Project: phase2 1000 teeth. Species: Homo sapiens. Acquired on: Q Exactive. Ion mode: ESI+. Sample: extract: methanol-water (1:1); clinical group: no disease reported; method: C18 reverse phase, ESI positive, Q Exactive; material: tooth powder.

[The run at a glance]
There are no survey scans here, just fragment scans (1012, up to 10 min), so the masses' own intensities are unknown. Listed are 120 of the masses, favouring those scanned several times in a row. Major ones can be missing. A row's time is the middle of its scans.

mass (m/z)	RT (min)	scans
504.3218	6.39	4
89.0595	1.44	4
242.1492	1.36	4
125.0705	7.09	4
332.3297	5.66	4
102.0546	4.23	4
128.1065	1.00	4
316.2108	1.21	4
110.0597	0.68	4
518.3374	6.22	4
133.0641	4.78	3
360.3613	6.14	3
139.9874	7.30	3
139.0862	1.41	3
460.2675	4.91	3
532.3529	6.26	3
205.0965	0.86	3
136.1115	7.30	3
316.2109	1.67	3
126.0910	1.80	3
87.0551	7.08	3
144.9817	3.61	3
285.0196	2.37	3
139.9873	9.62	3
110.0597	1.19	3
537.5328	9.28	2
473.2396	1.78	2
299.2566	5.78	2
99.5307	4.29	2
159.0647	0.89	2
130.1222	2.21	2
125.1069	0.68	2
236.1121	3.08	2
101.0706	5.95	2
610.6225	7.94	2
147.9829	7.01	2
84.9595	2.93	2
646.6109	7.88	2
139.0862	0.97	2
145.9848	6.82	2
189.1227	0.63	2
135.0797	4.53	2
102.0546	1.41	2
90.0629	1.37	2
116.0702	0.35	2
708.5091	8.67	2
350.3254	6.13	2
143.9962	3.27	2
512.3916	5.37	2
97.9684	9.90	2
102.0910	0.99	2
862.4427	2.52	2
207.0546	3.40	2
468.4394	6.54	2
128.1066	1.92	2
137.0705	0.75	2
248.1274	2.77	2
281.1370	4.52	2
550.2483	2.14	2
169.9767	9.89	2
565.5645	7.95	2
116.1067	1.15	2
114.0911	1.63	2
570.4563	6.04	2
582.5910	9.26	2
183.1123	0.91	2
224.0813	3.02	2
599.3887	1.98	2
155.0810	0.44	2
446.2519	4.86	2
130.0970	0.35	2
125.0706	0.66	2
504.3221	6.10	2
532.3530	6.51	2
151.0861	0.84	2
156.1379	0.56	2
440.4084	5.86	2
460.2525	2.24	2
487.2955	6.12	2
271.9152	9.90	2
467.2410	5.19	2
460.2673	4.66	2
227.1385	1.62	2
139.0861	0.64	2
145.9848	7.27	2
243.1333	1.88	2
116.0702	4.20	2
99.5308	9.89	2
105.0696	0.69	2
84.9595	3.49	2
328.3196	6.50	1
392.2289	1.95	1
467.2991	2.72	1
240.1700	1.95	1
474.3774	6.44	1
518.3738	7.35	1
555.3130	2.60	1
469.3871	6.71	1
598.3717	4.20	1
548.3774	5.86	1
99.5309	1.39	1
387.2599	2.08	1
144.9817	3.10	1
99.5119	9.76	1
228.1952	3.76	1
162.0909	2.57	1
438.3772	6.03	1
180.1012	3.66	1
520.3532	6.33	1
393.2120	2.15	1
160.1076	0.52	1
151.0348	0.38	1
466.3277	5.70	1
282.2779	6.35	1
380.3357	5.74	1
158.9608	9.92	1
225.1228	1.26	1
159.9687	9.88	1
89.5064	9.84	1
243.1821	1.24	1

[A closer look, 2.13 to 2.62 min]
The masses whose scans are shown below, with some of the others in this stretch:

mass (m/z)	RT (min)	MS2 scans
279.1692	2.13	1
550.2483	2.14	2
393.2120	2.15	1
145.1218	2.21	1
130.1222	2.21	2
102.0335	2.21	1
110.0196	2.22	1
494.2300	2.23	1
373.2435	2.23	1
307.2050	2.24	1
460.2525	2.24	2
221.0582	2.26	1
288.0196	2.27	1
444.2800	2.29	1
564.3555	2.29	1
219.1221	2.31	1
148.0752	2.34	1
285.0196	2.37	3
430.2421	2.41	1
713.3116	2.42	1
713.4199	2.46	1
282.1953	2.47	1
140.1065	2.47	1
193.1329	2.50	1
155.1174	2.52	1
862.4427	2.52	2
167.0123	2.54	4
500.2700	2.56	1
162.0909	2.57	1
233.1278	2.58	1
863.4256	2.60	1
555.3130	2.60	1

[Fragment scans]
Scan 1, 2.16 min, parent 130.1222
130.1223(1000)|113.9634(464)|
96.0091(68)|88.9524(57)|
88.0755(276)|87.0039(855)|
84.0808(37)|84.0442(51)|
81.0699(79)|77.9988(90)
Likely formula C7H15NO ([M+H]+, ion C7H16NO+). Much of the strong signal is not assigned to this ion.

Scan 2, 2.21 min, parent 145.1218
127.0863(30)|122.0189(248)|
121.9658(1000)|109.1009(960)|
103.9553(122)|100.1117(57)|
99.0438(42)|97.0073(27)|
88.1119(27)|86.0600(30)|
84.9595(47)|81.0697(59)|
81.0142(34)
Likely formula C8H16O2 ([M+H]+, ion C8H17O2+). Much of the strong signal is not assigned to this ion.

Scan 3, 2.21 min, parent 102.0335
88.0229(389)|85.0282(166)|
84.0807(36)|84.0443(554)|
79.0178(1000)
No confident match or formula.

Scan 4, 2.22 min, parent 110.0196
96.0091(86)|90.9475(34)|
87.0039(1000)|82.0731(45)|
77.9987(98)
Reads as inorganic or metal-containing ion. This scan alone may not settle the call.

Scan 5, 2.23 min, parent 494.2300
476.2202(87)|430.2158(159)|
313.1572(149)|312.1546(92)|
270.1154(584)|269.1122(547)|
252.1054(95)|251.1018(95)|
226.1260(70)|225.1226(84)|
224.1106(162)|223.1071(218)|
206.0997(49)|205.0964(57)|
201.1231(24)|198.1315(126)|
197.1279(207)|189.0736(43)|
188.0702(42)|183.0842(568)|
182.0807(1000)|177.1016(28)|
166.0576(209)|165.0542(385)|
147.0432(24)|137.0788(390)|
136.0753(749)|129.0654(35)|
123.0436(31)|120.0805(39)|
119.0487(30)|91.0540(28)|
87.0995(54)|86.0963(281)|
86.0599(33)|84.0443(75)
Best ion formula, uncertain: C24H36N3O6S+.
Peak formulas, by exact mass:
  m/z 476.2202 C24H34N3O5S+ loss of H2O
  m/z 430.2158 C23H32N3O3S+ loss of CH2O2 + H2O
  m/z 312.1546 C14H22N3O5+
  m/z 270.1154 C13H20NO3S+
  m/z 269.1122 C12H17N2O5+
  m/z 252.1054 C13H18NO2S+
  m/z 251.1018 C12H15N2O4+
  m/z 226.1260 C12H20NOS+
  m/z 225.1226 C11H17N2O3+
  m/z 224.1106 C12H18NOS+
  m/z 223.1071 C11H15N2O3+
  m/z 206.0997 C12H16NS+
  m/z 205.0964 C11H13N2O2+
  m/z 198.1315 C11H20NS+
  m/z 197.1279 C10H17N2O2+
  m/z 188.0702 C11H10NO2+
  m/z 182.0807 C9H12NO3+
  m/z 165.0542 C9H9O3+
  m/z 136.0753 C8H10NO+
  m/z 86.0963 C5H12N+
  m/z 84.0443 C4H6NO+

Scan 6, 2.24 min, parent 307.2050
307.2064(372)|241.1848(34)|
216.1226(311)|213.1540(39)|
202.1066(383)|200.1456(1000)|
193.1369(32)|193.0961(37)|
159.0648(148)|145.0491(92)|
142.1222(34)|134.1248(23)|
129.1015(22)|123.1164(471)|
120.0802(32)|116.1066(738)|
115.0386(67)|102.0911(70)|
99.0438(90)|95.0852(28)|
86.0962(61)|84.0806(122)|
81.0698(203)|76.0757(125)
Small ions: 123.1164 C9H15+, 116.1066 C6H14NO+, 102.0911 C5H12NO+, 99.0438 C5H7O2+, 86.0962 C5H12N+, 84.0806 C5H10N+, 81.0698 C6H9+, 76.0757 C3H10NO+.

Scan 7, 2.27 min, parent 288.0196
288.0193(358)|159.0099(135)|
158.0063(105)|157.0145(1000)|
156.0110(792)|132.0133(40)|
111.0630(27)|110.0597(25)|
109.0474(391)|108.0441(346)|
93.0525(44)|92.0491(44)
[M+H]+ of C10H10ClN3O3S, probably Cc1onc(NS(=O)(=O)c2ccc(N)cc2)c1Cl.
Ranked candidates for C10H10ClN3O3S [M+H]+:
  Cc1onc(NS(=O)(=O)c2ccc(N)cc2)c1Cl (0.73)
  something else (0.27)
Peak formulas, by exact mass:
  m/z 288.0193 precursor
  m/z 159.0099 C6H7O3S+
  m/z 156.0110 C6H6NO2S+ (piece *S(=O)(=O)c1ccc(N)cc1)
  m/z 108.0441 C6H6NO+
  m/z 92.0491 C6H6N+ (piece *c1ccc(N)cc1)

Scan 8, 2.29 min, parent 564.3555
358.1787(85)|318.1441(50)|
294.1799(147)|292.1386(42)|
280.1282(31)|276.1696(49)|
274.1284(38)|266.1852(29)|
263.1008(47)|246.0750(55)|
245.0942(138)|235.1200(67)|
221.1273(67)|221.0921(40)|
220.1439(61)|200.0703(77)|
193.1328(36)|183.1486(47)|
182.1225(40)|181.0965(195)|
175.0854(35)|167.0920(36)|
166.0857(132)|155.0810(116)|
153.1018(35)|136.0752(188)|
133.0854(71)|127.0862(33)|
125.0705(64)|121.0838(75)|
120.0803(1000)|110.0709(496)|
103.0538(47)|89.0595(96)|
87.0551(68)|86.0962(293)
Ion formula C24H54NO13+; adduct and structure open. Class: Organooxygen compounds. This scan alone may not settle the call.
Peak formulas, by exact mass:
  m/z 292.1386 C12H22NO7+
  m/z 246.0750 C13H12NO4+
  m/z 200.0703 C12H10NO2+
  m/z 166.0857 C9H12NO2+
  m/z 133.0854 C6H13O3+
  m/z 103.0538 C8H7+
  m/z 89.0595 C4H9O2+

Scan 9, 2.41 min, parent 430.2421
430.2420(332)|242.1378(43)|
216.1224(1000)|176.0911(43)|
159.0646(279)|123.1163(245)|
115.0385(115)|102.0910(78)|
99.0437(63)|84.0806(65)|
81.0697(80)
[M+H]+ of C21H35NO8, probably COC(=O)CCC(=O)OCCN1C(C)(C)CC(OC(=O)CCC(=O)OC)CC1(C)C. Class: Carboxylic acids and derivatives.
Ranked candidates for C21H35NO8 [M+H]+:
  COC(=O)CCC(=O)OCCN1C(C)(C)CC(OC(=O)CCC(=O)OC)CC1(C)C (0.78)
  something else (0.22)
Peak formulas, by exact mass:
  m/z 430.2420 precursor
  m/z 242.1378 C12H20NO4+
  m/z 216.1224 C10H18NO4+
  m/z 176.0911 C7H14NO4+
  m/z 159.0646 C7H11O4+ (piece *CCOC(=O)CCC(=O)OC)
  m/z 123.1163 C9H15+
  m/z 115.0385 C5H7O3+ (piece *C(=O)CCC(=O)OC)
  m/z 102.0910 C5H12NO+
  m/z 99.0437 C5H7O2+
  m/z 84.0806 C5H10N+ tetrahydropyridinium (piperidine type)
  m/z 81.0697 C6H9+

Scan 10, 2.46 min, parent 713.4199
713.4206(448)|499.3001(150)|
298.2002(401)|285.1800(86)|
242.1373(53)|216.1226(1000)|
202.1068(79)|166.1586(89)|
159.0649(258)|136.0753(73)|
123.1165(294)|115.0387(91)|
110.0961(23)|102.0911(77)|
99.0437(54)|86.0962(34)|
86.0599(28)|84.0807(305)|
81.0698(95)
Best ion formula, uncertain: C36H61N2O12+.
Peak formulas, by exact mass:
  m/z 713.4206 precursor
  m/z 499.3001 C25H43N2O8+
  m/z 298.2002 C16H28NO4+
  m/z 285.1800 C14H25N2O4+
  m/z 242.1373 C12H20NO4+
  m/z 216.1226 C10H18NO4+
  m/z 202.1068 C9H16NO4+
  m/z 166.1586 C11H20N+
  m/z 159.0649 C7H11O4+
  m/z 136.0753 C8H10NO+
  m/z 123.1165 C9H15+
  m/z 115.0387 C5H7O3+
  m/z 102.0911 C5H12NO+
  m/z 99.0437 C5H7O2+
  m/z 84.0807 C5H10N+
  m/z 81.0698 C6H9+

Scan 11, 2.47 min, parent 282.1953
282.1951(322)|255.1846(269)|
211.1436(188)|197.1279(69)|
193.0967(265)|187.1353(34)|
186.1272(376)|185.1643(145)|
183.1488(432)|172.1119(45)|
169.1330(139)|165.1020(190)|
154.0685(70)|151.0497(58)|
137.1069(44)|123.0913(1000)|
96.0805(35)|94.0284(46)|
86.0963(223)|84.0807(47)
Ion formula C18H24N3+; adduct and structure open. This scan alone may not settle the call.
Peak formulas, by exact mass:
  m/z 282.1951 precursor
  m/z 255.1846 C17H23N2+ loss of HCN
  m/z 186.1272 C13H16N+ loss of C5H8N2
  m/z 172.1119 C12H14N+
  m/z 137.1069 C8H13N2+
  m/z 123.0913 C7H11N2+
  m/z 86.0963 C5H12N+
  m/z 84.0807 C5H10N+

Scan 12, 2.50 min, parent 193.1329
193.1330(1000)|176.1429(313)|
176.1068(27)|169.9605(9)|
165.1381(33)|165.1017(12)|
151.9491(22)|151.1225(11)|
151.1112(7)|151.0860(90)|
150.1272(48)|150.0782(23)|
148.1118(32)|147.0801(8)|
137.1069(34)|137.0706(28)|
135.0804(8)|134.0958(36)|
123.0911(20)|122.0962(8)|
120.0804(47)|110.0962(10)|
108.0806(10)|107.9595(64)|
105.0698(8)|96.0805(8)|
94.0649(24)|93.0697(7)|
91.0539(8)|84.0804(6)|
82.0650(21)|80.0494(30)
Likely formula C11H16N2O ([M+H]+, ion C11H17N2O+).

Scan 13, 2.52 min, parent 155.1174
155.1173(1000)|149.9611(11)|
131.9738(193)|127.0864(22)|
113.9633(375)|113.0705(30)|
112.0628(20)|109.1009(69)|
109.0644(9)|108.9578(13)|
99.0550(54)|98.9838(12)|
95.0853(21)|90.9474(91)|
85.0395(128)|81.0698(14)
Ion formula C8H15N2O+; adduct and structure open. Another ion of the same compound would help confirm this.

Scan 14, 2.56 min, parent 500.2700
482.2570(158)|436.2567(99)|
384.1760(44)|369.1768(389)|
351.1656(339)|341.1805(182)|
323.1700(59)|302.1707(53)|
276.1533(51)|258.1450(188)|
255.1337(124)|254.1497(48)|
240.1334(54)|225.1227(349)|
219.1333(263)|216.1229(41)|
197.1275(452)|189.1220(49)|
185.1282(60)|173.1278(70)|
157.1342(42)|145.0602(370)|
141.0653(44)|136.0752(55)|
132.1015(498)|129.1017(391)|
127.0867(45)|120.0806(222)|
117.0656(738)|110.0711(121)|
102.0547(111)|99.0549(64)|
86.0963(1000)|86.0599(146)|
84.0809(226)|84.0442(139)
Best ion formula, uncertain: C22H38N5O8+.
Peak formulas, by exact mass:
  m/z 384.1760 C17H26N3O7+
  m/z 369.1768 C16H25N4O6+
  m/z 351.1656 C16H23N4O5+
  m/z 341.1805 C15H25N4O5+
  m/z 302.1707 C13H24N3O5+
  m/z 258.1450 C11H20N3O4+
  m/z 255.1337 C12H19N2O4+
  m/z 254.1497 C12H20N3O3+
  m/z 240.1334 C11H18N3O3+
  m/z 225.1227 C11H17N2O3+
  m/z 219.1333 C9H19N2O4+
  m/z 197.1275 C10H17N2O2+
  m/z 189.1220 C8H17N2O3+
  m/z 185.1282 C9H17N2O2+
  m/z 173.1278 C8H17N2O2+
  m/z 145.0602 C5H9N2O3+
  m/z 141.0653 C6H9N2O2+
  m/z 136.0752 C8H10NO+
  m/z 132.1015 C6H14NO2+
  m/z 129.1017 C6H13N2O+
  m/z 127.0867 C6H11N2O+
  m/z 120.0806 C8H10N+
  m/z 117.0656 C4H9N2O2+
  m/z 110.0711 C5H8N3+
  m/z 102.0547 C4H8NO2+
  m/z 99.0549 C4H7N2O+
  m/z 86.0963 C5H12N+
  m/z 86.0599 C4H8NO+
  m/z 84.0809 C5H10N+
  m/z 84.0442 C4H6NO+

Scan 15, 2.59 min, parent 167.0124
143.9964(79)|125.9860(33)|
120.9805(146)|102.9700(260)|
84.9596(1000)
Reads as inorganic or metal-containing ion.

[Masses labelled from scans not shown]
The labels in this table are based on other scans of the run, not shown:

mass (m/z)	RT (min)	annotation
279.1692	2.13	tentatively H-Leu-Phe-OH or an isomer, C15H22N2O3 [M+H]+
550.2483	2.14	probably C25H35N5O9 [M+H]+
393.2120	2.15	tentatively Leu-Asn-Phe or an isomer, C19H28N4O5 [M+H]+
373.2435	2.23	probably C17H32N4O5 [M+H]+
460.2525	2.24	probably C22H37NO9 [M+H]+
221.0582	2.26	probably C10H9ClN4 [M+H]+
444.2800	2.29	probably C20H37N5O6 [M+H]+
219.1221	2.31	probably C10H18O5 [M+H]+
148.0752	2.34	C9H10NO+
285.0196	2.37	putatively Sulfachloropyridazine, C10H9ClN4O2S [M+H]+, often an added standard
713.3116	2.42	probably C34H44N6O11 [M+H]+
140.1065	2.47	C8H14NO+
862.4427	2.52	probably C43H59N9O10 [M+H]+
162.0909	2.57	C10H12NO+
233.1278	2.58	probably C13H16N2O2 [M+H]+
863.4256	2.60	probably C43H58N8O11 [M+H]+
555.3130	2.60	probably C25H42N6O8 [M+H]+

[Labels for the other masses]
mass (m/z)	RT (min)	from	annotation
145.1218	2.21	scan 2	probably C8H16O2 [M+H]+ (the spectrum may be mixed)
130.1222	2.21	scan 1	probably C7H15NO [M+H]+ (the spectrum may be mixed)
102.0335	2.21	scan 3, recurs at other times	no label (perhaps background, or a peak's tail)
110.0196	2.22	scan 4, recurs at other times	probably an inorganic or metal-containing ion (perhaps background, or a peak's tail)
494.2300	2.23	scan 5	tentatively C24H36N3O6S+
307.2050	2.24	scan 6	no label
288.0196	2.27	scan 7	likely Cc1onc(NS(=O)(=O)c2ccc(N)cc2)c1Cl, C10H10ClN3O3S [M+H]+, often an added standard
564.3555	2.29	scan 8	probably C24H54NO13+
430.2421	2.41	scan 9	likely COC(=O)CCC(=O)OCCN1C(C)(C)CC(OC(=O)CCC(=O)OC)CC1(C)C, C21H35NO8 [M+H]+, usually a lab contaminant
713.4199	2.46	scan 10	tentatively C36H61N2O12+
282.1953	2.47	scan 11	probably C18H24N3+
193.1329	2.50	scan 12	probably C11H16N2O [M+H]+
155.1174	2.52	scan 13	probably C8H15N2O+
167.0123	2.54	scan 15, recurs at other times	probably an inorganic or metal-containing ion (perhaps background, or a peak's tail)
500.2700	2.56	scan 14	tentatively C22H38N5O8+